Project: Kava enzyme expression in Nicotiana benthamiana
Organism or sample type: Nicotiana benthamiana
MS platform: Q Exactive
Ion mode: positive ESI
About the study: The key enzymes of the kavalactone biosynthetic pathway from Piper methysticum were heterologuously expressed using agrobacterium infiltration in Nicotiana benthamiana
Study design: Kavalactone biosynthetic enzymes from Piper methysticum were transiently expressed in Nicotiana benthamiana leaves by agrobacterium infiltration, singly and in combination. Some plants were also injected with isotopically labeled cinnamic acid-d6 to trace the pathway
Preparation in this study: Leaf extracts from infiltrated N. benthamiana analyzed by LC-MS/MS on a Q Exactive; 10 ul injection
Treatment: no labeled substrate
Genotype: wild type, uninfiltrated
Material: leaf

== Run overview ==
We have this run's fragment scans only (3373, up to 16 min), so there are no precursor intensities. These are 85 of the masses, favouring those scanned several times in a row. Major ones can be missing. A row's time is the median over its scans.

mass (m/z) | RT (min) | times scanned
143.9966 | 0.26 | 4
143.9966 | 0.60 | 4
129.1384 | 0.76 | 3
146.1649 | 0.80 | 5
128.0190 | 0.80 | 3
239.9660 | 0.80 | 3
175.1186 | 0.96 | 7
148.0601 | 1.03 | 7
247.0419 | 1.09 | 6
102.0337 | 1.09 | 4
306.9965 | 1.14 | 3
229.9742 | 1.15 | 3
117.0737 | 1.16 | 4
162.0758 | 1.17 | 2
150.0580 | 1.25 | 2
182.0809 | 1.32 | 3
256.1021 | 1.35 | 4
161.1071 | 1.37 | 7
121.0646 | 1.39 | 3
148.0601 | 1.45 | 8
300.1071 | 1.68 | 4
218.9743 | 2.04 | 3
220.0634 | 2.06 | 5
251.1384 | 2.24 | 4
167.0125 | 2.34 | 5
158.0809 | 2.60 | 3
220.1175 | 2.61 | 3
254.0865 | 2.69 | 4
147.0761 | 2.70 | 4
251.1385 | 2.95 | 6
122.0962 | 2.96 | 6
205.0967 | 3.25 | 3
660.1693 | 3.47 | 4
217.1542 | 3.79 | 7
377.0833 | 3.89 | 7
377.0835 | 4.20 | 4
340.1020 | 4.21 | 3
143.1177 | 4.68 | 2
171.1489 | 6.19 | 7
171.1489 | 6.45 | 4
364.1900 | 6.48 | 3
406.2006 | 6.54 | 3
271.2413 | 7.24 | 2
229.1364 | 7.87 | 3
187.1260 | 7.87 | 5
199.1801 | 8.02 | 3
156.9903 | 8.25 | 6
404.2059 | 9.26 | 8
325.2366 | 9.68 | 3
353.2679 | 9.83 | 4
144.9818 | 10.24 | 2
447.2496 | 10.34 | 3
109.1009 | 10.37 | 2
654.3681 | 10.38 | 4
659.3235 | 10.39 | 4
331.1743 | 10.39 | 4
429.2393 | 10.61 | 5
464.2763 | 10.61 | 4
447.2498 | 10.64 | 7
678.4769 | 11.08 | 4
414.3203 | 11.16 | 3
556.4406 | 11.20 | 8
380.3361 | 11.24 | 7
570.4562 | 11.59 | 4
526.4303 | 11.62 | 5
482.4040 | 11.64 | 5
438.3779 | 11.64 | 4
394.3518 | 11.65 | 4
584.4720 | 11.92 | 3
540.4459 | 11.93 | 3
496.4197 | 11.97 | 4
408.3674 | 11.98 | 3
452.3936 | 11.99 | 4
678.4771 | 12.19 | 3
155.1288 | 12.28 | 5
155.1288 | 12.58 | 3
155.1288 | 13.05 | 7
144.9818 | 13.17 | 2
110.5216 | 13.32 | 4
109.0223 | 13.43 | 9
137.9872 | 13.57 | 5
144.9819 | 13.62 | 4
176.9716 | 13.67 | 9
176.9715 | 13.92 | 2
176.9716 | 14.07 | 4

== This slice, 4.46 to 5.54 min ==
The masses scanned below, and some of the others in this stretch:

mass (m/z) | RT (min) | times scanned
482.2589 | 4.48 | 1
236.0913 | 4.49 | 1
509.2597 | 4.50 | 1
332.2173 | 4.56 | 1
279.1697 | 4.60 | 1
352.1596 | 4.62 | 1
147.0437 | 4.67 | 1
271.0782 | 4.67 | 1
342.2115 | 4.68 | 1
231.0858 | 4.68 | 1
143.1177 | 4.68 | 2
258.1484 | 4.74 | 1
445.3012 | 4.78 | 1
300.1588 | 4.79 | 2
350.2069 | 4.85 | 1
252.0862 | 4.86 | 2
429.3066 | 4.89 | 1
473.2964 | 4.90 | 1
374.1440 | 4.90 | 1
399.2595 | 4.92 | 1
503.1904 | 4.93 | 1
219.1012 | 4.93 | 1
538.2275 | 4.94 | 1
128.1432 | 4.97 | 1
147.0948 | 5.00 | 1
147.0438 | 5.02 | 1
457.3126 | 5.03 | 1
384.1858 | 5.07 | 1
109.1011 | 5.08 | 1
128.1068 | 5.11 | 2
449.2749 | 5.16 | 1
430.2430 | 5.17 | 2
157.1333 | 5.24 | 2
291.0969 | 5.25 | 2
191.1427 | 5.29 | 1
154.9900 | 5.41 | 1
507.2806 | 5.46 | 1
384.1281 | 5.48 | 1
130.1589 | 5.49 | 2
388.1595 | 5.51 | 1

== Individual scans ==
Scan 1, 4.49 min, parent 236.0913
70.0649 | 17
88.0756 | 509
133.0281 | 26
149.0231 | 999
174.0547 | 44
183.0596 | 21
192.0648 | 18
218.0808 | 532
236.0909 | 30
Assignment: [M+H]+ of C12H13NO4; best candidate, uncertain: 2-(morpholine-4-carbonyl)benzoic acid, O=C(O)c1ccccc1C(=O)N1CCOCC1. Likely class: Oxazinanes.
Ranked candidates for C12H13NO4 [M+H]+:
- 2-(morpholine-4-carbonyl)benzoic acid, O=C(O)c1ccccc1C(=O)N1CCOCC1: 0.68
- something else: 0.32
Assigned peaks:
- m/z 88.0756 C4H10NO+
- m/z 149.0231 C8H5O3+ (loss of C4H9NO)
- m/z 174.0547 C10H8NO2+ (loss of C2H6O2)
- m/z 218.0808 C12H12NO3+ (loss of H2O)
- m/z 236.0909 C12H14NO4+ (precursor)

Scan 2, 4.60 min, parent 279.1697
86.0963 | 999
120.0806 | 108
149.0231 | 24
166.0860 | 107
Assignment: Tentatively H-Leu-Phe-OH, CC(C)CC(N)C(=O)NC(Cc1ccccc1)C(=O)O or a related isomer (C15H22N2O3, [M+H]+).
Assigned peaks:
- m/z 86.0963 C5H12N+
- m/z 120.0806 C8H10N+
- m/z 166.0860 C9H12NO2+

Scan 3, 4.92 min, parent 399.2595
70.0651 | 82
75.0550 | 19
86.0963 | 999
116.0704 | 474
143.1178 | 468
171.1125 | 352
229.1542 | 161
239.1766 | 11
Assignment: Tentatively Ile-Gly-Leu-Pro, CCC(C)C(N)C(=O)NCC(=O)NC(CC(C)C)C(=O)N1CCCC1C(=O)O or a related isomer (C19H34N4O5, [M+H]+).
Assigned peaks:
- m/z 70.0651 C4H8N+
- m/z 86.0963 C5H12N+
- m/z 116.0704 C5H10NO2+
- m/z 143.1178 C7H15N2O+
- m/z 171.1125 C8H15N2O2+
- m/z 229.1542 C11H21N2O3+

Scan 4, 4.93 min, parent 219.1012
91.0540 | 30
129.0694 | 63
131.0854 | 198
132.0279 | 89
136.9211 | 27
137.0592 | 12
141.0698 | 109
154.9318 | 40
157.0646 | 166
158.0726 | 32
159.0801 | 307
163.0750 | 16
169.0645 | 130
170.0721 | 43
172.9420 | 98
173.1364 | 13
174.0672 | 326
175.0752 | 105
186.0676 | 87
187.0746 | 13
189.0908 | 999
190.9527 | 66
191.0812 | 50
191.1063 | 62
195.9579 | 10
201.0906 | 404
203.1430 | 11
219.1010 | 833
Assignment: Ion formula C13H15O3+; adduct and structure open.
Assigned peaks:
- m/z 129.0694 C10H9+ (loss of C3H6O3)
- m/z 131.0854 C10H11+ (loss of C3H4O3)
- m/z 141.0698 C11H9+ (loss of C2H6O3)
- m/z 157.0646 C11H9O+ (loss of C2H6O2)
- m/z 159.0801 C11H11O+ (loss of C2H4O2)
- m/z 169.0645 C12H9O+
- m/z 174.0672 C11H10O2+•
- m/z 175.0752 C11H11O2+ (loss of C2H4O)
- m/z 189.0908 C12H13O2+ (loss of CH2O)
- m/z 191.1063 C12H15O2+ (loss of CO)
- m/z 201.0906 C13H13O2+ (loss of H2O)
- m/z 219.1010 C13H15O3+ (precursor)

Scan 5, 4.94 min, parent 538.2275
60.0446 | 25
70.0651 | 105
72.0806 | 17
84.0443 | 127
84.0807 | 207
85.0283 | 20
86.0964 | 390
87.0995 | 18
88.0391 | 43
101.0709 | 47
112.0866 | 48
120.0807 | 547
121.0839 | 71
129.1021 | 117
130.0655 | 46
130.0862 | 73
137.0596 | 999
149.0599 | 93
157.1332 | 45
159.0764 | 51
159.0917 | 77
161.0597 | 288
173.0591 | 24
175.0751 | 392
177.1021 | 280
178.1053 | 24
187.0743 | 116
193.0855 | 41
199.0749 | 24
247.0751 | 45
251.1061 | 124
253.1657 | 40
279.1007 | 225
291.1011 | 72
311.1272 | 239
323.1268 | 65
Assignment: Ion formula C26H36NO11+; adduct and structure open. Likely class: 2-arylbenzofuran flavonoids.
Assigned peaks:
- m/z 137.0596 C8H9O2+
- m/z 149.0599 C9H9O2+
- m/z 161.0597 C10H9O2+
- m/z 175.0751 C11H11O2+
- m/z 187.0743 C12H11O2+
- m/z 193.0855 C11H13O3+
- m/z 247.0751 C17H11O2+
- m/z 251.1061 C17H15O2+
- m/z 279.1007 C18H15O3+
- m/z 291.1011 C19H15O3+
- m/z 311.1272 C19H19O4+

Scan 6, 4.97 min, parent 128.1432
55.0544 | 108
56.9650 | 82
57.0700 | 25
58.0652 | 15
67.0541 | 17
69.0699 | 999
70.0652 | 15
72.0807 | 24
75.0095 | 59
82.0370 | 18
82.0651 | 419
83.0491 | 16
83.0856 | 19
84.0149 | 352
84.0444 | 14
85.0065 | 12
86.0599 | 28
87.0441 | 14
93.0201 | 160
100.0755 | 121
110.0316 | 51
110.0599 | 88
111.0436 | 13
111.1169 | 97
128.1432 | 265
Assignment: Ion formula C8H18N+; adduct and structure open.
Assigned peaks:
- m/z 55.0544 C4H7+ (loss of C4H11N)
- m/z 69.0699 C5H9+ (loss of C3H9N)
- m/z 111.1169 C8H15+ (loss of NH3)
- m/z 128.1432 C8H18N+ (precursor)

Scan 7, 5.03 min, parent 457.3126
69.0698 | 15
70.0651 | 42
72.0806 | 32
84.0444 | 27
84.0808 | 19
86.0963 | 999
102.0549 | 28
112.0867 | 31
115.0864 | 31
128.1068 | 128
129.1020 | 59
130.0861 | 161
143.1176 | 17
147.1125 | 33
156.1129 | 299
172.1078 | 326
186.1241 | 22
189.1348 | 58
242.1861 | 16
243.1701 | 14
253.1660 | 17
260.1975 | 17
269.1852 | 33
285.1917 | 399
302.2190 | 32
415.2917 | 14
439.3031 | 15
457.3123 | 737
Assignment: Likely formula C21H40N6O5 ([M+H]+, ion C21H41N6O5+).
Assigned peaks:
- m/z 70.0651 C4H8N+
- m/z 86.0963 C5H12N+
- m/z 128.1068 C7H14NO+
- m/z 129.1020 C6H13N2O+
- m/z 130.0861 C6H12NO2+
- m/z 156.1129 C7H14N3O+
- m/z 172.1078 C7H14N3O2+
- m/z 189.1348 C7H17N4O2+
- m/z 285.1917 C13H25N4O3+
- m/z 457.3123 C21H41N6O5+ (precursor)

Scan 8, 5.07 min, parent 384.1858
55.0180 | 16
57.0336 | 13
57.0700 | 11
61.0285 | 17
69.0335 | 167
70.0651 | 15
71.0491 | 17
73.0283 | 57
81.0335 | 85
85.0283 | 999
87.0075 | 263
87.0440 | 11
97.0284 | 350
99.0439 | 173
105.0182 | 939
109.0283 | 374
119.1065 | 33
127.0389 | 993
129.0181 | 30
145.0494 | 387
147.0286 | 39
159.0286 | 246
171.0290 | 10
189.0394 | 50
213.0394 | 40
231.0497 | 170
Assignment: Likely formula C15H26O10 ([M+NH4]+, ion C15H30NO10+). Likely class: Organooxygen compounds.
Ranked candidates for C15H26O10 [M+NH4]+:
- CCCCOCCOC1OC(COC(=O)CC(=O)O)C(O)C(O)C1O (in silico): 0.19
- something else: 0.81
Assigned peaks:
- m/z 69.0335 C4H5O+
- m/z 73.0283 C3H5O2+
- m/z 81.0335 C5H5O+
- m/z 85.0283 C4H5O2+
- m/z 87.0075 C3H3O3+
- m/z 97.0284 C5H5O2+
- m/z 99.0439 C5H7O2+
- m/z 105.0182 C3H5O4+
- m/z 109.0283 C6H5O2+
- m/z 127.0389 C6H7O3+
- m/z 145.0494 C6H9O4+
- m/z 159.0286 C6H7O5+
- m/z 189.0394 C7H9O6+

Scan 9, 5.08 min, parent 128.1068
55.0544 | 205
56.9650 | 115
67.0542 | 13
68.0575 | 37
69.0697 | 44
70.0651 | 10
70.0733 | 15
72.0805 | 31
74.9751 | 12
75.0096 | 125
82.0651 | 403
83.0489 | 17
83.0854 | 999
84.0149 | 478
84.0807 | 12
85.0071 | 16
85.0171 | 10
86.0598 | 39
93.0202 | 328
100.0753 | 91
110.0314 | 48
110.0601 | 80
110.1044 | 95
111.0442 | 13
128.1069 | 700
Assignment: Ion formula C7H14NO+; adduct and structure open.
Ranked candidates for C7H13NO [M+H]+:
- N-Cyclohexylformamide, O=CNC1CCCCC1: 0.38
- Cyclohexanecarboxamide, NC(=O)C1CCCCC1: 0.06
- something else: 0.56
Assigned peaks:
- m/z 55.0544 C4H7+ (loss of C3H7NO)
- m/z 69.0697 C5H9+ (loss of C2H5NO)
- m/z 82.0651 C5H8N+ (loss of C2H6O)
- m/z 83.0854 C6H11+ (loss of CH3NO)
- m/z 100.0753 C5H10NO+ (loss of C2H4)
- m/z 128.1069 C7H14NO+ (precursor)

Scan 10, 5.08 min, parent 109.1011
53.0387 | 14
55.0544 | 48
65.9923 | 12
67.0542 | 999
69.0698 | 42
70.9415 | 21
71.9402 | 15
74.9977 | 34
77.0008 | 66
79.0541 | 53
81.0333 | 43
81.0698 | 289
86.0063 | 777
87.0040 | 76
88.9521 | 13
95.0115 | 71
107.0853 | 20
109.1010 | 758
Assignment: Tentative composition C8H13+.
Assigned peaks:
- m/z 55.0544 C4H7+ (loss of C4H6)
- m/z 67.0542 C5H7+ (loss of C3H6)
- m/z 69.0698 C5H9+ (loss of C3H4)
- m/z 79.0541 C6H7+ (loss of C2H6)
- m/z 81.0698 C6H9+ (loss of C2H4)
- m/z 109.1010 C8H13+ (precursor)

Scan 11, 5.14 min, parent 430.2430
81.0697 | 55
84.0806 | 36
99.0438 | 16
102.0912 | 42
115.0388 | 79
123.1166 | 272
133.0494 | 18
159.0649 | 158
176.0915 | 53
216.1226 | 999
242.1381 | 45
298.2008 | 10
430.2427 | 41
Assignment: Likely COC(=O)CCC(=O)OCCN1C(C)(C)CC(OC(=O)CCC(=O)OC)CC1(C)C (C21H35NO8, [M+H]+). Likely class: Carboxylic acids and derivatives.
Ranked candidates for C21H35NO8 [M+H]+:
- COC(=O)CCC(=O)OCCN1C(C)(C)CC(OC(=O)CCC(=O)OC)CC1(C)C: 0.78
- something else: 0.22
Assigned peaks:
- m/z 81.0697 C6H9+
- m/z 102.0912 C5H12NO+
- m/z 115.0388 C5H7O3+ from *C(=O)CCC(=O)OC
- m/z 123.1166 C9H15+
- m/z 159.0649 C7H11O4+ from *CCOC(=O)CCC(=O)OC
- m/z 176.0915 C7H14NO4+
- m/z 216.1226 C10H18NO4+
- m/z 242.1381 C12H20NO4+
- m/z 430.2427 C21H36NO8+ (precursor)

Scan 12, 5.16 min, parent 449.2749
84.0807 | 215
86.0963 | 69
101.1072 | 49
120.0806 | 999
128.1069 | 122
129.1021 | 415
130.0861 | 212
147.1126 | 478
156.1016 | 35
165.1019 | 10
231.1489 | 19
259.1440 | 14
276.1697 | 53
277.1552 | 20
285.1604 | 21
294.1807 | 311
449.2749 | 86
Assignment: Likely formula C23H36N4O5 ([M+H]+, ion C23H37N4O5+).
Ranked candidates for C23H36N4O5 [M+H]+:
- CCC(C)C(NC(C)=O)C(=O)NC(Cc1ccccc1)C(=O)NC(CCCCN)C(=O)O (in silico): 0.12
- CC(=O)NC(CC(C)C)C(=O)NC(Cc1ccccc1)C(=O)NC(CCCCN)C(=O)O (in silico): 0.08
- something else: 0.80
Assigned peaks:
- m/z 84.0807 C5H10N+
- m/z 86.0963 C5H12N+
- m/z 101.1072 C5H13N2+
- m/z 120.0806 C8H10N+
- m/z 128.1069 C7H14NO+
- m/z 129.1021 C6H13N2O+
- m/z 130.0861 C6H12NO2+
- m/z 147.1126 C6H15N2O2+
- m/z 276.1697 C15H22N3O2+
- m/z 294.1807 C15H24N3O3+
- m/z 449.2749 C23H37N4O5+ (precursor)

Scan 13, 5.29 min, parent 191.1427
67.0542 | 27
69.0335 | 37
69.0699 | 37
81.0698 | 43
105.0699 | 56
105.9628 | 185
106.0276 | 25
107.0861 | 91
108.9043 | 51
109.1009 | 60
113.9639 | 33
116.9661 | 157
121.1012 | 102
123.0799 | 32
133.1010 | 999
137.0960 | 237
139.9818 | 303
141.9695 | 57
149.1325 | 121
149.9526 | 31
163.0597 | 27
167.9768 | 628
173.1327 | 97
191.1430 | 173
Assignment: Ion formula C13H19O+; adduct and structure open. This ion alone may not settle the call.
Assigned peaks:
- m/z 81.0698 C6H9+
- m/z 105.0699 C8H9+ (loss of C5H10O)
- m/z 107.0861 C8H11+ (loss of C5H8O)
- m/z 109.1009 C8H13+ (loss of C5H6O)
- m/z 121.1012 C9H13+ (loss of C4H6O)
- m/z 133.1010 C10H13+ (loss of C3H6O)
- m/z 137.0960 C9H13O+ (loss of C4H6)
- m/z 149.1325 C11H17+ (loss of C2H2O)
- m/z 173.1327 C13H17+ (loss of H2O)
- m/z 191.1430 C13H19O+ (precursor)

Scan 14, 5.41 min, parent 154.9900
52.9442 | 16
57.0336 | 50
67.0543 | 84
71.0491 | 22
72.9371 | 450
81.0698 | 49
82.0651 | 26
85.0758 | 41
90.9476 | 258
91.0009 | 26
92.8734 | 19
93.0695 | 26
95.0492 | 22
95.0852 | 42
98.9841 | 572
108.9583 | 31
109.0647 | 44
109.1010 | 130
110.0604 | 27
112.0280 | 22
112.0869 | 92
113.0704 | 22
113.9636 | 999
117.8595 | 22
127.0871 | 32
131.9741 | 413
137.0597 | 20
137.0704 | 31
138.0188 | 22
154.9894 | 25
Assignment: Reads as inorganic or metal-containing ion.

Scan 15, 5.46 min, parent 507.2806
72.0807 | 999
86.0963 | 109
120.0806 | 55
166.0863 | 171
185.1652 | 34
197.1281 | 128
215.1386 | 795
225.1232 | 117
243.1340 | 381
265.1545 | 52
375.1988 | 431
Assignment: Likely formula C25H38N4O7 ([M+H]+, ion C25H39N4O7+).
Ranked candidates for C25H38N4O7 [M+H]+:
- CCC(C)C(NC(=O)C(N)CCC(=O)O)C(=O)NC(C(=O)NC(Cc1ccccc1)C(=O)O)C(C)C (in silico): 0.07
- CC(C)CC(NC(=O)C(N)CCC(=O)O)C(=O)NC(C(=O)NC(Cc1ccccc1)C(=O)O)C(C)C (in silico): 0.07
- something else: 0.86
Assigned peaks:
- m/z 72.0807 C4H10N+
- m/z 86.0963 C5H12N+
- m/z 120.0806 C8H10N+
- m/z 166.0863 C9H12NO2+
- m/z 197.1281 C10H17N2O2+
- m/z 215.1386 C10H19N2O3+
- m/z 225.1232 C11H17N2O3+
- m/z 243.1340 C11H19N2O4+
- m/z 265.1545 C14H21N2O3+
- m/z 375.1988 C16H29N3O7+•

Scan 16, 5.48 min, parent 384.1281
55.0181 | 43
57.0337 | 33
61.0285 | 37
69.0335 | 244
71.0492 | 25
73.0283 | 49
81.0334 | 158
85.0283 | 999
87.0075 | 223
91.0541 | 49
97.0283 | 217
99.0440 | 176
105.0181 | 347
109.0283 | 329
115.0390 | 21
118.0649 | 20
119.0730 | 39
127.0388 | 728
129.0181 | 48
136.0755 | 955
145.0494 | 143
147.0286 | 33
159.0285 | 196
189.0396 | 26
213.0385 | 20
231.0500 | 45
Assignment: Ion formula C17H22NO9+; adduct and structure open.
Assigned peaks:
- m/z 55.0181 C3H3O+
- m/z 69.0335 C4H5O+
- m/z 73.0283 C3H5O2+
- m/z 81.0334 C5H5O+
- m/z 85.0283 C4H5O2+
- m/z 87.0075 C3H3O3+
- m/z 91.0541 C7H7+
- m/z 97.0283 C5H5O2+
- m/z 99.0440 C5H7O2+
- m/z 105.0181 C3H5O4+
- m/z 109.0283 C6H5O2+
- m/z 127.0388 C6H7O3+
- m/z 129.0181 C5H5O4+
- m/z 136.0755 C8H10NO+
- m/z 145.0494 C6H9O4+
- m/z 159.0285 C6H7O5+
- m/z 231.0500 C9H11O7+

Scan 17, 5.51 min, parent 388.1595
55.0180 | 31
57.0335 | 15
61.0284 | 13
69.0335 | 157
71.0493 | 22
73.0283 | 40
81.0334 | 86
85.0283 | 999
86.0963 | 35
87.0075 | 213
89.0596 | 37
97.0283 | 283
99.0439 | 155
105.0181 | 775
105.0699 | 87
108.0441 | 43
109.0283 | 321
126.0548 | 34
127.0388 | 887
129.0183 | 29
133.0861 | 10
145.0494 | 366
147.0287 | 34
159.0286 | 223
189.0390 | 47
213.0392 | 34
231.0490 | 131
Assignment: Likely formula C17H22O9 ([M+NH4]+, ion C17H26NO9+). Likely class: Organooxygen compounds.
Ranked candidates for C17H22O9 [M+NH4]+:
- O=C(O)CC(=O)OCC1OC(OCCc2ccccc2)C(O)C(O)C1O (in silico): 0.15
- something else: 0.85
Assigned peaks:
- m/z 69.0335 C4H5O+
- m/z 73.0283 C3H5O2+
- m/z 81.0334 C5H5O+
- m/z 85.0283 C4H5O2+
- m/z 87.0075 C3H3O3+
- m/z 97.0283 C5H5O2+
- m/z 99.0439 C5H7O2+
- m/z 105.0181 C3H5O4+
- m/z 105.0699 C8H9+
- m/z 109.0283 C6H5O2+
- m/z 127.0388 C6H7O3+
- m/z 145.0494 C6H9O4+
- m/z 159.0286 C6H7O5+
- m/z 189.0390 C7H9O6+
- m/z 231.0490 C9H11O7+

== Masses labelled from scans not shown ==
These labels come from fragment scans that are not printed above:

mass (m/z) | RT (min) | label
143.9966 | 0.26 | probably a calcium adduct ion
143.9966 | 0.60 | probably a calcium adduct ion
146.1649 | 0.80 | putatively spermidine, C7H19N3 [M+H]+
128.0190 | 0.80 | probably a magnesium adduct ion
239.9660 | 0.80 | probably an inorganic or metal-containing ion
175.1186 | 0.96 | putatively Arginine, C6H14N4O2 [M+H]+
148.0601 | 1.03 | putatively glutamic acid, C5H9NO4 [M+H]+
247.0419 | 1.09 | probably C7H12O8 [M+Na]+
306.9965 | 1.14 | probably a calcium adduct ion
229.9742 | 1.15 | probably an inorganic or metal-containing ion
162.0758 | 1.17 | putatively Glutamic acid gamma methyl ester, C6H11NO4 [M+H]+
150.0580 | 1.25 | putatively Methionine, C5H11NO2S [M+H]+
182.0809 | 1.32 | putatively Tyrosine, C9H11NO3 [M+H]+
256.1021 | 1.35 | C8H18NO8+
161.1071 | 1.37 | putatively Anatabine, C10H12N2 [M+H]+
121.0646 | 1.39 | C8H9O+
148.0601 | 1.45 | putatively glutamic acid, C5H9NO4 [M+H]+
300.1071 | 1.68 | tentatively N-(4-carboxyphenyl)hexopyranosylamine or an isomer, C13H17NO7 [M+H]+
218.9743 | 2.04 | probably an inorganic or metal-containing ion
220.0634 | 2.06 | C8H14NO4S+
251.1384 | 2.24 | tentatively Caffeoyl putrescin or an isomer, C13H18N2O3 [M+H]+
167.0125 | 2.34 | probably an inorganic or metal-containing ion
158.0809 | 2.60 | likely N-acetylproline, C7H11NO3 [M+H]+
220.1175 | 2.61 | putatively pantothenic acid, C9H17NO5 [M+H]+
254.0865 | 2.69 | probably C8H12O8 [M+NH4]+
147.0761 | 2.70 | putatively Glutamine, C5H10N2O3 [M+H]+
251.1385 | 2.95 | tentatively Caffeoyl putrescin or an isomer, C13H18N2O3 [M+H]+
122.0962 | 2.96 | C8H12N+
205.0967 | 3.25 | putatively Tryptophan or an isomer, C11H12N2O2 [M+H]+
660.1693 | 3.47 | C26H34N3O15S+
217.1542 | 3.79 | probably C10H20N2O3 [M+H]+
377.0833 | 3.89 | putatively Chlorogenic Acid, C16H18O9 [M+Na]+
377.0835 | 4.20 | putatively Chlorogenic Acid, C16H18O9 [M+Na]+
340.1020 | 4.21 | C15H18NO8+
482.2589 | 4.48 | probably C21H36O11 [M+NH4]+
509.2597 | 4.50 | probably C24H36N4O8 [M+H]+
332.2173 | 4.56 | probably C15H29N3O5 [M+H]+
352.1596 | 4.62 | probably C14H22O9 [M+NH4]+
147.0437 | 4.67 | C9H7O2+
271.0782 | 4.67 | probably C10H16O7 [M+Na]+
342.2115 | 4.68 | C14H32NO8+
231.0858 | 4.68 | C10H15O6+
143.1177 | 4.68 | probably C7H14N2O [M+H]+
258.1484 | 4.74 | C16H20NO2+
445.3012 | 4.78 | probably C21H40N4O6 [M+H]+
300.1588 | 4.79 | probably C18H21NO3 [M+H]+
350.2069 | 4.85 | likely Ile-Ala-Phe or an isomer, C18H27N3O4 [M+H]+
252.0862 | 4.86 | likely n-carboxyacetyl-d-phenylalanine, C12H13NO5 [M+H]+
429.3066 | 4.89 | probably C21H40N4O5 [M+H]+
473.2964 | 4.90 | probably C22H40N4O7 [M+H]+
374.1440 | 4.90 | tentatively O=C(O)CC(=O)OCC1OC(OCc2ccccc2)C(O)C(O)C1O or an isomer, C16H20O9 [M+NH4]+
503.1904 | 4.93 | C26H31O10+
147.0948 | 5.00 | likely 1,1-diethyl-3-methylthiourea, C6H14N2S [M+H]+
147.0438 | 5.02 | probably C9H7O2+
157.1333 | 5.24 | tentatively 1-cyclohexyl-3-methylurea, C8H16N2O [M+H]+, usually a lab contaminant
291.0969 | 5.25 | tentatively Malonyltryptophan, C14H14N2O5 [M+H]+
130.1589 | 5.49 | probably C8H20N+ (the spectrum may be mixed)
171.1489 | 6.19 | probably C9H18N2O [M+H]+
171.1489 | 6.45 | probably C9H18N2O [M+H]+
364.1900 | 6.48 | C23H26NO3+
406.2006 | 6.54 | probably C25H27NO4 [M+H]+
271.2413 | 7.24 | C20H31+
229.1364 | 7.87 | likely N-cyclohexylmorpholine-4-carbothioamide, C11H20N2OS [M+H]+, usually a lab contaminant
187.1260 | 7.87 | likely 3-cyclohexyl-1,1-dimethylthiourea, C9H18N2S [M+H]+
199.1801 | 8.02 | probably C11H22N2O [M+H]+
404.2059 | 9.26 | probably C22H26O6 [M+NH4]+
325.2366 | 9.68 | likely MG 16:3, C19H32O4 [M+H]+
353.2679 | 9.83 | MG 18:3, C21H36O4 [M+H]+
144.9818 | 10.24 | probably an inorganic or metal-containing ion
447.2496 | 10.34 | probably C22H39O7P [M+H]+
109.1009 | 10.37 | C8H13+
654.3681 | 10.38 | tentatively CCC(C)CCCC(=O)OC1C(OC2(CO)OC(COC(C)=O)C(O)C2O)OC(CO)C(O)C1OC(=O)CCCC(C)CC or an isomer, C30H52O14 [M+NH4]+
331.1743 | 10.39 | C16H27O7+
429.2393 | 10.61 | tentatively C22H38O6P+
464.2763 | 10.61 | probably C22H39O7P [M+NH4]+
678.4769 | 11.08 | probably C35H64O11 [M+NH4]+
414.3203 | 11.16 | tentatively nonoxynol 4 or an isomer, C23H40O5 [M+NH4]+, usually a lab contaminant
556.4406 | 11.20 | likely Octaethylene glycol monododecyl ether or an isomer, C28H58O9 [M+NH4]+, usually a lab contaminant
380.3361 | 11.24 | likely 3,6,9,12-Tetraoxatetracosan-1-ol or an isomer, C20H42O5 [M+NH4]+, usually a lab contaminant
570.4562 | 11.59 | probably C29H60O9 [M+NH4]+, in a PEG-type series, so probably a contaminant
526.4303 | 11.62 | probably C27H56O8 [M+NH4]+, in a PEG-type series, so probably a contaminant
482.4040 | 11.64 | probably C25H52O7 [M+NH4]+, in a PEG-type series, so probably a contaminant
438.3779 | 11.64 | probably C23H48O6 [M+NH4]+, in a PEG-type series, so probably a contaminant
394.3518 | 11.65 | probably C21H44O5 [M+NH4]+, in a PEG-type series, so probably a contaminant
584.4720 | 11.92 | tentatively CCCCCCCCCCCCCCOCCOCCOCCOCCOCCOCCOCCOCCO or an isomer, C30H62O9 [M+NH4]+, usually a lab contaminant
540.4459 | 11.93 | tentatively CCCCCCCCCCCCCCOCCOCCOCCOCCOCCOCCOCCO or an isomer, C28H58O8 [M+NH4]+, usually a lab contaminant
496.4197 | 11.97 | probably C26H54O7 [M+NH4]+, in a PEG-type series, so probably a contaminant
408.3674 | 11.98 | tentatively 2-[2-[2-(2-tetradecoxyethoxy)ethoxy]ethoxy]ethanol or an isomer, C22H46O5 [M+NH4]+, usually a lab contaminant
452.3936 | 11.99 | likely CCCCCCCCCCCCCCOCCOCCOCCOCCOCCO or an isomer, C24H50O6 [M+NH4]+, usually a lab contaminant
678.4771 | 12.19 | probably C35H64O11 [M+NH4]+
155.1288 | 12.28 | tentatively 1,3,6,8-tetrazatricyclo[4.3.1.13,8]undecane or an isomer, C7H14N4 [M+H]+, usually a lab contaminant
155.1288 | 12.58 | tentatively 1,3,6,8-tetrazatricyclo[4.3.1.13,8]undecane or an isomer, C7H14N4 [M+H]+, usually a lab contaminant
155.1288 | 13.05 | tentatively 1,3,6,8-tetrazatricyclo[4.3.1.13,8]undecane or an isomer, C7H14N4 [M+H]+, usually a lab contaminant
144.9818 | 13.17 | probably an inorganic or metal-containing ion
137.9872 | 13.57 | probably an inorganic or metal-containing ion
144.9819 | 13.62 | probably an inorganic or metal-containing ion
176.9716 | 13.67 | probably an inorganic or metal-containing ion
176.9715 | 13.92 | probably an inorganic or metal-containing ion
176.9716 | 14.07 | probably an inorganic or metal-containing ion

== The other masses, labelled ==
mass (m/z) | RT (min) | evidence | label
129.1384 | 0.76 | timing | probably [M+H-NH3]+ of the molecule that gives 146.1649 (putatively spermidine)
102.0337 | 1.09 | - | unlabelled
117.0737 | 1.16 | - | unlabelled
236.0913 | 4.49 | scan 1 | tentatively 2-(morpholine-4-carbonyl)benzoic acid, C12H13NO4 [M+H]+
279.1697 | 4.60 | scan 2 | tentatively H-Leu-Phe-OH or an isomer, C15H22N2O3 [M+H]+
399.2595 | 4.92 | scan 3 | tentatively Ile-Gly-Leu-Pro or an isomer, C19H34N4O5 [M+H]+
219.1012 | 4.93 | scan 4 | C13H15O3+
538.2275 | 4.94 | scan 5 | C26H36NO11+
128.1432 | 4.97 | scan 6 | C8H18N+
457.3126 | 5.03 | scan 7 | probably C21H40N6O5 [M+H]+
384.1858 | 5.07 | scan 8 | probably C15H26O10 [M+NH4]+
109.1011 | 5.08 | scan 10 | tentatively C8H13+
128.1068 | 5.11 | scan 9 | C7H14NO+
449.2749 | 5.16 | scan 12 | probably C23H36N4O5 [M+H]+
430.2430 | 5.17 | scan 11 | likely COC(=O)CCC(=O)OCCN1C(C)(C)CC(OC(=O)CCC(=O)OC)CC1(C)C, C21H35NO8 [M+H]+, usually a lab contaminant
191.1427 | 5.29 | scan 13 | probably C13H19O+
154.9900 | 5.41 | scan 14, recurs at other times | probably an inorganic or metal-containing ion (perhaps background, or a peak's tail)
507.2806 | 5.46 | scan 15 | probably C25H38N4O7 [M+H]+
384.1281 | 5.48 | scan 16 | C17H22NO9+
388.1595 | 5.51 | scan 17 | probably C17H22O9 [M+NH4]+
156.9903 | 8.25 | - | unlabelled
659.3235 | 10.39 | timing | probably [M+Na]+ of the molecule that gives 654.3681 (C30H52O14)
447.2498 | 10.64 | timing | probably [M+H]+ of the molecule that gives 464.2763 (C22H39O7P)
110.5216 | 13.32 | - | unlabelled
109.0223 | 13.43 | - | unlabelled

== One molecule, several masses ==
- At 0.80 min, 2 masses probably come from one molecule, putatively spermidine (C7H19N3): 146.1649 [M+H]+ and 129.1384 [M+H-NH3]+.
- At 10.38 min, 2 masses probably come from one molecule, tentatively CCC(C)CCCC(=O)OC1C(OC2(CO)OC(COC(C)=O)C(O)C2O)OC(CO)C(O)C1OC(=O)CCCC(C)CC or an isomer (C30H52O14): 654.3681 [M+NH4]+ and 659.3235 [M+Na]+.
- At 10.61 min, 2 masses probably come from one molecule, C22H39O7P: 464.2763 [M+NH4]+ and 447.2498 [M+H]+.